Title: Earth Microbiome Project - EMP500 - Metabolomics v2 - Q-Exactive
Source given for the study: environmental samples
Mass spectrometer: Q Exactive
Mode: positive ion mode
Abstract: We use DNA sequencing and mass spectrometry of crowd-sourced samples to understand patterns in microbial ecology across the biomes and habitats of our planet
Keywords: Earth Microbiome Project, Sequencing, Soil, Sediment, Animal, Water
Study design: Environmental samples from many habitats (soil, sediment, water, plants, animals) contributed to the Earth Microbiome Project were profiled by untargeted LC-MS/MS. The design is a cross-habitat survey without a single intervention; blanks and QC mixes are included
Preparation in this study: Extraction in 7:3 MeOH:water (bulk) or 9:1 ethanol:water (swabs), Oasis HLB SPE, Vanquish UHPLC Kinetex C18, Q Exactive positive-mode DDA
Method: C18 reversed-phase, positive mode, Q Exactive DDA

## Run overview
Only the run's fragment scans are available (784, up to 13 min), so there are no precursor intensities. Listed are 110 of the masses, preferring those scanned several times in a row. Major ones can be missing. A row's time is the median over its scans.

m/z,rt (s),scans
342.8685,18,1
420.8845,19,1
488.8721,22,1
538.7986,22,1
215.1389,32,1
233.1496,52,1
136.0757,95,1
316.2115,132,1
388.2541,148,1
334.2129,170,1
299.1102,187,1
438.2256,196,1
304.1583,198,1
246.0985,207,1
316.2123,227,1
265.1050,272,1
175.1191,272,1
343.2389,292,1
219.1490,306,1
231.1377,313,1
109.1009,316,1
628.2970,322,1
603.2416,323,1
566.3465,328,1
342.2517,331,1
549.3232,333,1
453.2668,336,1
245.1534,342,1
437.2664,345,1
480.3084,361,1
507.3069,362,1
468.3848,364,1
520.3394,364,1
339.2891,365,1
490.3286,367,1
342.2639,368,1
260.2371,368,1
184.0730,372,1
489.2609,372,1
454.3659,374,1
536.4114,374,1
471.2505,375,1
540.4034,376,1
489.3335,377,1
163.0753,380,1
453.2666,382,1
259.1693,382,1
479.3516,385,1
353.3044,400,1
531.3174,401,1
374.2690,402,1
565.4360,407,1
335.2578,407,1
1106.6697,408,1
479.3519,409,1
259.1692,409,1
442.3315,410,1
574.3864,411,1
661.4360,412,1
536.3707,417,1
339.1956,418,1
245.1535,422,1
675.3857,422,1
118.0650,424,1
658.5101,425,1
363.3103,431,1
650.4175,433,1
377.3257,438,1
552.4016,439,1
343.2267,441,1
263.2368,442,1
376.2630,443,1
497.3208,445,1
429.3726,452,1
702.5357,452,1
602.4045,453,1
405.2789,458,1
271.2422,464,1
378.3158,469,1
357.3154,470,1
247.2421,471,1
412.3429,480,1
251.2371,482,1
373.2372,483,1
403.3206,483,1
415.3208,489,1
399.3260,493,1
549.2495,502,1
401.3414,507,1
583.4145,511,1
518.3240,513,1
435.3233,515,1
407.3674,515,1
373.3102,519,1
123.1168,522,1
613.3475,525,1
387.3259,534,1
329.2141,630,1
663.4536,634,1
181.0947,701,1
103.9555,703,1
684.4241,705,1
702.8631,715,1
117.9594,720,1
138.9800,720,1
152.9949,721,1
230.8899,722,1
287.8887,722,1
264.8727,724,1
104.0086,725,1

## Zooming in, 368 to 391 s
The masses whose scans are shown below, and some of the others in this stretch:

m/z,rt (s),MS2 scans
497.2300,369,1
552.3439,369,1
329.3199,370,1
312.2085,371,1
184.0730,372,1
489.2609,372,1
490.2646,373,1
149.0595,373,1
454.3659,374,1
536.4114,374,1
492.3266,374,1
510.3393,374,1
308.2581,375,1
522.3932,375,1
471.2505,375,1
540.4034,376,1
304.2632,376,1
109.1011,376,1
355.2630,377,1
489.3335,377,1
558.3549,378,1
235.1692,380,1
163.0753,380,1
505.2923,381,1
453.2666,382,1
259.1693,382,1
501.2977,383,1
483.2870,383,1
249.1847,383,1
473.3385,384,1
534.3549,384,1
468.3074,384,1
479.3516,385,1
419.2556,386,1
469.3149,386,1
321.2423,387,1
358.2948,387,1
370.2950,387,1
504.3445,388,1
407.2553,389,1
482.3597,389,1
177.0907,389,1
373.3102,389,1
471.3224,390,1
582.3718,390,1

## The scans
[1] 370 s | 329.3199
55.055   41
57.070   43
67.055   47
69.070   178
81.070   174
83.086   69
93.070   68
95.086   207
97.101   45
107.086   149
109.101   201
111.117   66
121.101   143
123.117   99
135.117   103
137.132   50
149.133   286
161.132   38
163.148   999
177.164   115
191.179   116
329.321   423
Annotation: Ion formula C24H41+; adduct and structure open. Estimated probability 0.97.
Peak assignments: 55.055: C4H7+ | 57.070: C4H9+ | 67.055: C5H7+ | 69.070: C5H9+ | 81.070: C6H9+ | 83.086: C6H11+ | 93.070: C7H9+ | 95.086: C7H11+ | 97.101: C7H13+ | 107.086: C8H11+ | 109.101: C8H13+ | 111.117: C8H15+ | 123.117: C9H15+ | 137.132: C10H17+ | 149.133: C11H17+ | 163.148: C12H19+ | 177.164: C13H21+ | 191.179: C14H23+ | 329.321: C24H41+ (precursor)

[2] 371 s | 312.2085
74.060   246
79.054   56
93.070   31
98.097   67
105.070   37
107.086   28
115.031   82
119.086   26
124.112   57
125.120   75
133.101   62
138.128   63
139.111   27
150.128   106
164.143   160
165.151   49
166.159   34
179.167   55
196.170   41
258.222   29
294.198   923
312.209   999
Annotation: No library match. Ranked ion formulas (unconfirmed): C18H31ClNO+, score 0.21. Neutral losses: H2O to 294.198. Fragments with one fitting formula: 164.143 C11H18N+, 150.128 C10H16N+, 138.128 C9H16N+, 133.101 C10H13+, 124.112 C8H14N+, 98.097 C6H12N+, 79.054 C6H7+, 74.060 C3H8NO+.

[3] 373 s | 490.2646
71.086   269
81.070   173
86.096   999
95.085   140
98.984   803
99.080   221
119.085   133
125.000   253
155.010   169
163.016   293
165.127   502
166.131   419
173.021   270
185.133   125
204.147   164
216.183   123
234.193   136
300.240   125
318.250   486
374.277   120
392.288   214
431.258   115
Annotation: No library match. Formula: undetermined. Neutral losses: H3PO4 to 392.288. Fragments with one fitting formula: 165.127 C11H17O+, 119.085 C9H11+, 99.080 C6H11O+, 95.085 C7H11+, 86.096 C5H12N+, 81.070 C6H9+, 71.086 C5H11+.

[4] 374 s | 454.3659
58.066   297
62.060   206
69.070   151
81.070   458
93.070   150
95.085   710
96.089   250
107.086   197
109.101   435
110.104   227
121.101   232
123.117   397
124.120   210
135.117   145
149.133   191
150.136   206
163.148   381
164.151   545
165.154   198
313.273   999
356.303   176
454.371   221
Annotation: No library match. Formula: undetermined. Fragments with one fitting formula: 163.148 C12H19+, 149.133 C11H17+, 123.117 C9H15+, 109.101 C8H13+, 107.086 C8H11+, 95.085 C7H11+, 93.070 C7H9+, 81.070 C6H9+, 69.070 C5H9+, 62.060 C2H8NO+, 58.066 C3H8N+.

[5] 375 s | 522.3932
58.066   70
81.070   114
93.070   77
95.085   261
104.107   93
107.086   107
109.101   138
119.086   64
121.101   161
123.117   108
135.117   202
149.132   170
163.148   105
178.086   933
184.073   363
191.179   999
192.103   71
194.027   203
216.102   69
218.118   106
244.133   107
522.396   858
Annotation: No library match. Ranked ion formulas (unconfirmed): C27H57NO6P+, score 0.34. Fragments with one fitting formula: 163.148 C12H19+, 149.132 C11H17+, 123.117 C9H15+, 119.086 C9H11+, 109.101 C8H13+, 107.086 C8H11+, 104.107 C5H14NO+, 95.085 C7H11+, 93.070 C7H9+, 81.070 C6H9+, 58.066 C3H8N+.

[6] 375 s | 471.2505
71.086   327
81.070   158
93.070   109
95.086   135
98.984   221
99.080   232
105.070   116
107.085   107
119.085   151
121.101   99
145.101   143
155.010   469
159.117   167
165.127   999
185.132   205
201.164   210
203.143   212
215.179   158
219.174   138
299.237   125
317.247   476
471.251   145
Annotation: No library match. Ranked ion formulas (unconfirmed): C24H40O7P+, score 0.37. Fragments with one fitting formula: 165.127 C11H17O+, 159.117 C12H15+, 145.101 C11H13+, 119.085 C9H11+, 107.085 C8H11+, 105.070 C8H9+, 99.080 C6H11O+, 95.086 C7H11+, 93.070 C7H9+, 81.070 C6H9+, 71.086 C5H11+.

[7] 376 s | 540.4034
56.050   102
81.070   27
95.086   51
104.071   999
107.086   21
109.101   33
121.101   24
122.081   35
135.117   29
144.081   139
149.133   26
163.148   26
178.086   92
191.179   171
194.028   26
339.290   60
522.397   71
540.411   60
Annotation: Tentative composition C34H54NO4+. Estimated probability 0.65.
Peak assignments: 56.050: C3H6N+ | 95.086: C7H11+ | 104.071: C4H10NO2+ | 144.081: C10H10N+ | 178.086: C10H12NO2+ | 191.179: C14H23+ | 339.290: C21H39O3+ | 540.411: C34H54NO4+ (precursor)

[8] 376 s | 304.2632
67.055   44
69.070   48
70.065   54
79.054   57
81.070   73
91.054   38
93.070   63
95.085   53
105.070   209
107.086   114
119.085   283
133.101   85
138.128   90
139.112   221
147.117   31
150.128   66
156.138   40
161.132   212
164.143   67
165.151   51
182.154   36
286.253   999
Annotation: Ion C20H34NO+, likely [M+H]+ of C20H33NO; structure open. Estimated probability 0.73.
Peak assignments: 67.055: C5H7+ | 69.070: C5H9+ | 70.065: C4H8N+ | 79.054: C6H7+ | 81.070: C6H9+ | 93.070: C7H9+ | 95.085: C7H11+ | 105.070: C8H9+ | 107.086: C8H11+ | 119.085: C9H11+ | 133.101: C10H13+ | 138.128: C9H16N+ | 139.112: C9H15O+ | 150.128: C10H16N+ | 161.132: C12H17+ | 164.143: C11H18N+ | 286.253: C20H32N+ (H2O lost)

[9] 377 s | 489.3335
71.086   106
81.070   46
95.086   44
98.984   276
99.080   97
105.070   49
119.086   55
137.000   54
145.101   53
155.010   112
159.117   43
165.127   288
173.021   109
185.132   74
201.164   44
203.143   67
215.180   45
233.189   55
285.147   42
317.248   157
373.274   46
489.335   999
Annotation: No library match. Ranked ion formulas (unconfirmed): C26H50O6P+, score 0.58. The first would be C26H49O6P as [M+H]+. If C26H50O6P+: fragments: 373.274 C24H37O3+, 285.147 C11H26O6P+, 233.189 C16H25O+, 215.180 C16H23+, 203.143 C14H19O+, 201.164 C15H21+, 185.132 C14H17+, 173.021 C3H10O6P+, 165.127 C11H17O+, 159.117 C12H15+, 155.010 C3H8O5P+, 145.101 C11H13+, 137.000 C3H6O4P+, 119.086 C9H11+, 105.070 C8H9+, 99.080 C6H11O+, 98.984 H4O4P+, 95.086 C7H11+, 81.070 C6H9+, 71.086 C5H11+.

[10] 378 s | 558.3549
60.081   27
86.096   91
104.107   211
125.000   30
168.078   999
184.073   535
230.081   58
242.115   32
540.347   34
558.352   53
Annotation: Lipid: LPC 21:4 (C29H52NO7P, [M+H]+). The chain is known only by its carbons and double bonds.
Peak assignments: 86.096: C5H12N+ | 104.107: C5H14NO+ | 168.078: C5H15NO3P+ | 184.073: C5H15NO4P+ | 230.081: C13H12NO3+ | 558.352: C29H53NO7P+ (precursor)

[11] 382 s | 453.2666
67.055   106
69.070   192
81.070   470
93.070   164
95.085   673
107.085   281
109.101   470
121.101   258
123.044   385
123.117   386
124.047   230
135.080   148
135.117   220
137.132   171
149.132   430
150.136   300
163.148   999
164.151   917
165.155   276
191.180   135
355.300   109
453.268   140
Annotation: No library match. Formula: undetermined. Fragments with one fitting formula: 163.148 C12H19+, 149.132 C11H17+, 137.132 C10H17+, 135.080 C9H11O+, 123.117 C9H15+, 123.044 C7H7O2+, 109.101 C8H13+, 107.085 C8H11+, 95.085 C7H11+, 93.070 C7H9+, 81.070 C6H9+, 69.070 C5H9+, 67.055 C5H7+.

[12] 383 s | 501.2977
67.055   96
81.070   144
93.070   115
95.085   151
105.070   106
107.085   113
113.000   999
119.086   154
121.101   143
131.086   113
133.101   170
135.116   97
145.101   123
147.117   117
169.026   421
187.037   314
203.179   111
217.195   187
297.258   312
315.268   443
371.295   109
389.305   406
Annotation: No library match. Ranked ion formulas (unconfirmed): C26H46O7P+, score 0.89. The first would be C26H45O7P as [M+H]+. If C26H46O7P+: fragment formulas: 389.305 C25H41O3+, 371.295 C25H39O2+, 315.268 C22H35O+, 297.258 C22H33+, 217.195 C16H25+, 203.179 C15H23+, 187.037 C4H12O6P+, 169.026 C4H10O5P+, 147.117 C11H15+, 145.101 C11H13+, 133.101 C10H13+, 131.086 C10H11+, 119.086 C9H11+, 113.000 CH6O4P+, 107.085 C8H11+, 105.070 C8H9+, 95.085 C7H11+, 93.070 C7H9+, 81.070 C6H9+, 67.055 C5H7+.

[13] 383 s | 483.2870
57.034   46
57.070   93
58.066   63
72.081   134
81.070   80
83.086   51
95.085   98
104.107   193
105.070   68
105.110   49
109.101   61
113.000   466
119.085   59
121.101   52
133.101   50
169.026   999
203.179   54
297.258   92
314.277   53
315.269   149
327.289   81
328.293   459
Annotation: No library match. Formula: undetermined. Fragments with one fitting formula: 133.101 C10H13+, 119.085 C9H11+, 109.101 C8H13+, 105.070 C8H9+, 104.107 C5H14NO+, 95.085 C7H11+, 83.086 C6H11+, 81.070 C6H9+, 72.081 C4H10N+, 58.066 C3H8N+, 57.070 C4H9+. Possible markers: 104.107 (choline).

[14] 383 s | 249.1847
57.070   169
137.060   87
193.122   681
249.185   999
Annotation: Likely 3',5'-Bis(tert-butyl)-4'-hydroxyacetophenone, CC(=O)c1cc(C(C)(C)C)c(O)c(C(C)(C)C)c1 (C16H24O2, [M+H]+). Estimated probability 0.76.
Peak assignments: 57.070: C4H9+ from *C(C)(C)C | 137.060: C8H9O2+ | 193.122: C12H17O2+ from *c1cc(C(C)=O)cc(C(C)(C)C)c1O | 249.185: C16H25O2+ (precursor)
Candidates for C16H24O2 [M+H]+, with the chance of each: 0.76 3',5'-Bis(tert-butyl)-4'-hydroxyacetophenone, CC(=O)c1cc(C(C)(C)C)c(O)c(C(C)(C)C)c1 | 0.03 1-(3,5-ditert-butyl-2-hydroxyphenyl)ethanone, CC(=O)c1cc(C(C)(C)C)cc(C(C)(C)C)c1O | 0.03 7-tert-butyl-2,2,8-trimethyl-3,4-dihydrochromen-6-ol, Cc1c2c(cc(O)c1C(C)(C)C)CCC(C)(C)O2 | 0.18 none of these

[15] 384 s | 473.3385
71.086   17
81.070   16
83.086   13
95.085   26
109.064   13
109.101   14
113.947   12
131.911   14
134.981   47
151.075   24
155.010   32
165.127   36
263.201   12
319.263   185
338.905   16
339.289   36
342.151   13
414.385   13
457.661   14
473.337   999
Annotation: Tentative composition C31H46NaO2+. Another ion of the same compound would help confirm this. Estimated probability 0.84.
Peak assignments: 71.086: C5H11+ | 81.070: C6H9+ | 83.086: C6H11+ | 95.085: C7H11+ | 109.064: C7H9O+ | 109.101: C8H13+ | 151.075: C9H11O2+ | 165.127: C11H17O+ | 263.201: C17H27O2+ | 319.263: C21H35O2+ | 473.337: C31H46NaO2+ (precursor)

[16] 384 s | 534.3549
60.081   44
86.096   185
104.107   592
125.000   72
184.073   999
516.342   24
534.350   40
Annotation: Fragments are those of a lysophosphatidylcholine. Mass fits LPC 19:2, C27H52NO7P, as [M+H]+.
Peak assignments: 60.081: C3H10N+ | 86.096: C5H12N+ | 104.107: C5H14NO+ | 125.000: C2H6O4P+ | 184.073: C5H15NO4P+ | 534.350: C27H53NO7P+ (precursor)

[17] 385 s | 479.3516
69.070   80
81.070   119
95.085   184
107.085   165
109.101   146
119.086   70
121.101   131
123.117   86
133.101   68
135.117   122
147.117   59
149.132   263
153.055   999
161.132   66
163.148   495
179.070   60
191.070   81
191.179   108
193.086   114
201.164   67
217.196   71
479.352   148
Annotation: Ion formula C32H47O3+; adduct and structure open. Estimated probability 0.99.
Peak assignments: 69.070: C5H9+ | 81.070: C6H9+ | 95.085: C7H11+ | 107.085: C8H11+ | 109.101: C8H13+ | 119.086: C9H11+ | 123.117: C9H15+ | 133.101: C10H13+ | 147.117: C11H15+ | 149.132: C11H17+ | 153.055: C8H9O3+ | 161.132: C12H17+ | 163.148: C12H19+ | 179.070: C10H11O3+ | 191.070: C11H11O3+ | 191.179: C14H23+ | 193.086: C11H13O3+ | 201.164: C15H21+ | 217.196: C16H25+ | 479.352: C32H47O3+ (precursor)

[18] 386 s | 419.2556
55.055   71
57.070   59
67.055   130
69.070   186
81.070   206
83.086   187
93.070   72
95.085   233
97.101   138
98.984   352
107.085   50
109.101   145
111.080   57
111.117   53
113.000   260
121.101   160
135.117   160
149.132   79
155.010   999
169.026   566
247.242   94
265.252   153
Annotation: Ion formula C21H40O6P+; adduct and structure open. Estimated probability 0.95.
Peak assignments: 55.055: C4H7+ | 57.070: C4H9+ | 67.055: C5H7+ | 69.070: C5H9+ | 81.070: C6H9+ | 83.086: C6H11+ | 93.070: C7H9+ | 95.085: C7H11+ | 97.101: C7H13+ | 98.984: H4O4P+ | 107.085: C8H11+ | 109.101: C8H13+ | 111.080: C7H11O+ | 111.117: C8H15+ | 113.000: CH6O4P+ | 149.132: C11H17+ | 155.010: C3H8O5P+ | 169.026: C4H10O5P+ | 247.242: C18H31+ | 265.252: C18H33O+

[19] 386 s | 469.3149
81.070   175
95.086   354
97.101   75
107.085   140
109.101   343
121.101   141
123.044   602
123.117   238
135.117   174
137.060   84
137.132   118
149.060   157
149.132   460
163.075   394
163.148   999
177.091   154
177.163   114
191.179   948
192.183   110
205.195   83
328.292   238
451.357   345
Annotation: Tentative composition C24H46NaO7+. Another ion of the same compound would help confirm this. Estimated probability 0.70.
Peak assignments: 81.070: C6H9+ | 95.086: C7H11+ | 97.101: C7H13+ | 107.085: C8H11+ | 109.101: C8H13+ | 123.044: C7H7O2+ | 123.117: C9H15+ | 137.060: C8H9O2+ | 137.132: C10H17+ | 149.060: C9H9O2+ | 149.132: C11H17+ | 163.075: C10H11O2+ | 163.148: C12H19+ | 177.091: C11H13O2+ | 177.163: C13H21+ | 191.179: C14H23+ | 205.195: C15H25+

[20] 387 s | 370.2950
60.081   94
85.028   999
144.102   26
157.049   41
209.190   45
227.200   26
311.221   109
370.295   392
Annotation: Ion C21H40NO4+, likely [M]+ of C21H40NO4; structure open. Estimated probability 0.88.
Peak assignments: 60.081: C3H10N+ | 85.028: C4H5O2+ | 157.049: C7H9O4+ | 209.190: C14H25O+ | 311.221: C18H31O4+ (C3H9N lost) | 370.295: C21H40NO4+ (precursor)

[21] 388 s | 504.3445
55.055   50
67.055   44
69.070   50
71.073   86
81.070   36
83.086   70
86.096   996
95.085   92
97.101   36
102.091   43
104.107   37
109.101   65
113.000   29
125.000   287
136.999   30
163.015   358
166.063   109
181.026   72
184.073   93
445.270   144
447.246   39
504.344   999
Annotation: A weak lead: LPC O-16:0, C24H52NO6P, [M+Na]+. Another ion of the same compound would help confirm this. Estimated probability 0.55.
Peak assignments: 55.055: C4H7+ | 67.055: C5H7+ | 69.070: C5H9+ | 83.086: C6H11+ | 86.096: C5H12N+ | 95.085: C7H11+ | 102.091: C5H12NO+ | 109.101: C8H13+ | 445.270: C21H43NaO6P+ (C3H9N lost) | 504.344: C24H52NNaO6P+ (precursor)

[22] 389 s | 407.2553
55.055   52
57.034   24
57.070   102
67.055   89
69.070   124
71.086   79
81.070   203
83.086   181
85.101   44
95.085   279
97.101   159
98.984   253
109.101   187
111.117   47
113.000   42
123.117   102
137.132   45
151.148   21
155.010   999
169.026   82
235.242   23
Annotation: Ion formula C20H40O6P+; adduct and structure open. Estimated probability 0.96. Class: Glycerophospholipids.
Peak assignments: 55.055: C4H7+ | 57.070: C4H9+ | 67.055: C5H7+ | 69.070: C5H9+ | 71.086: C5H11+ | 81.070: C6H9+ | 83.086: C6H11+ | 85.101: C6H13+ | 95.085: C7H11+ | 97.101: C7H13+ | 98.984: H4O4P+ | 109.101: C8H13+ | 111.117: C8H15+ | 113.000: CH6O4P+ | 123.117: C9H15+ | 137.132: C10H17+ | 155.010: C3H8O5P+ | 169.026: C4H10O5P+

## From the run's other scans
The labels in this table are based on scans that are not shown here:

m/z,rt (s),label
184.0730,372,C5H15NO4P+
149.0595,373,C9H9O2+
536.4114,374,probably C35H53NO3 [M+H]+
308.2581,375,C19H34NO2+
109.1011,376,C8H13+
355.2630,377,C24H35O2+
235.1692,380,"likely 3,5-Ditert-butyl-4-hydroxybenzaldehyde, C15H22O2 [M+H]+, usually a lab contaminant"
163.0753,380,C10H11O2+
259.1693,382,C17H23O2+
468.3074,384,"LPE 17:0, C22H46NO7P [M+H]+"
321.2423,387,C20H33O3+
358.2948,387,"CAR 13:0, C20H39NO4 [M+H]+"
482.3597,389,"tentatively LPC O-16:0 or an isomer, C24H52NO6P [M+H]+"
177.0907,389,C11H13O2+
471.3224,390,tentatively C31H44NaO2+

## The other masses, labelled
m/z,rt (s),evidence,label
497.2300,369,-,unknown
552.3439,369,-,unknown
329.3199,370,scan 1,C24H41+
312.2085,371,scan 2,unknown
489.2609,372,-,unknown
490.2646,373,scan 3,unknown
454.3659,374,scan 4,unknown
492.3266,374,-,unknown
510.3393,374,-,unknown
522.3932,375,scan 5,unknown
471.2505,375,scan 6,unknown
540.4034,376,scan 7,tentatively C34H54NO4+
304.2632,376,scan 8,probably C20H33NO [M+H]+
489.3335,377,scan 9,unknown
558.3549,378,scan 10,"LPC 21:4, C29H52NO7P [M+H]+"
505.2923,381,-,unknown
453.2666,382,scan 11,unknown
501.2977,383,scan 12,unknown
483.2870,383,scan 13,unknown
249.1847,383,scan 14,"likely 3',5'-Bis(tert-butyl)-4'-hydroxyacetophenone, C16H24O2 [M+H]+, usually a lab contaminant"
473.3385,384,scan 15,tentatively C31H46NaO2+
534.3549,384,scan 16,"LPC 19:2, C27H52NO7P [M+H]+"
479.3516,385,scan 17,C32H47O3+
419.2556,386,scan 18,C21H40O6P+
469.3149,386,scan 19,tentatively C24H46NaO7+
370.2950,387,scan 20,probably C21H40NO4 [M]+
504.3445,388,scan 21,"tentatively LPC O-16:0, C24H52NO6P [M+Na]+"
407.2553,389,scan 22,C20H40O6P+
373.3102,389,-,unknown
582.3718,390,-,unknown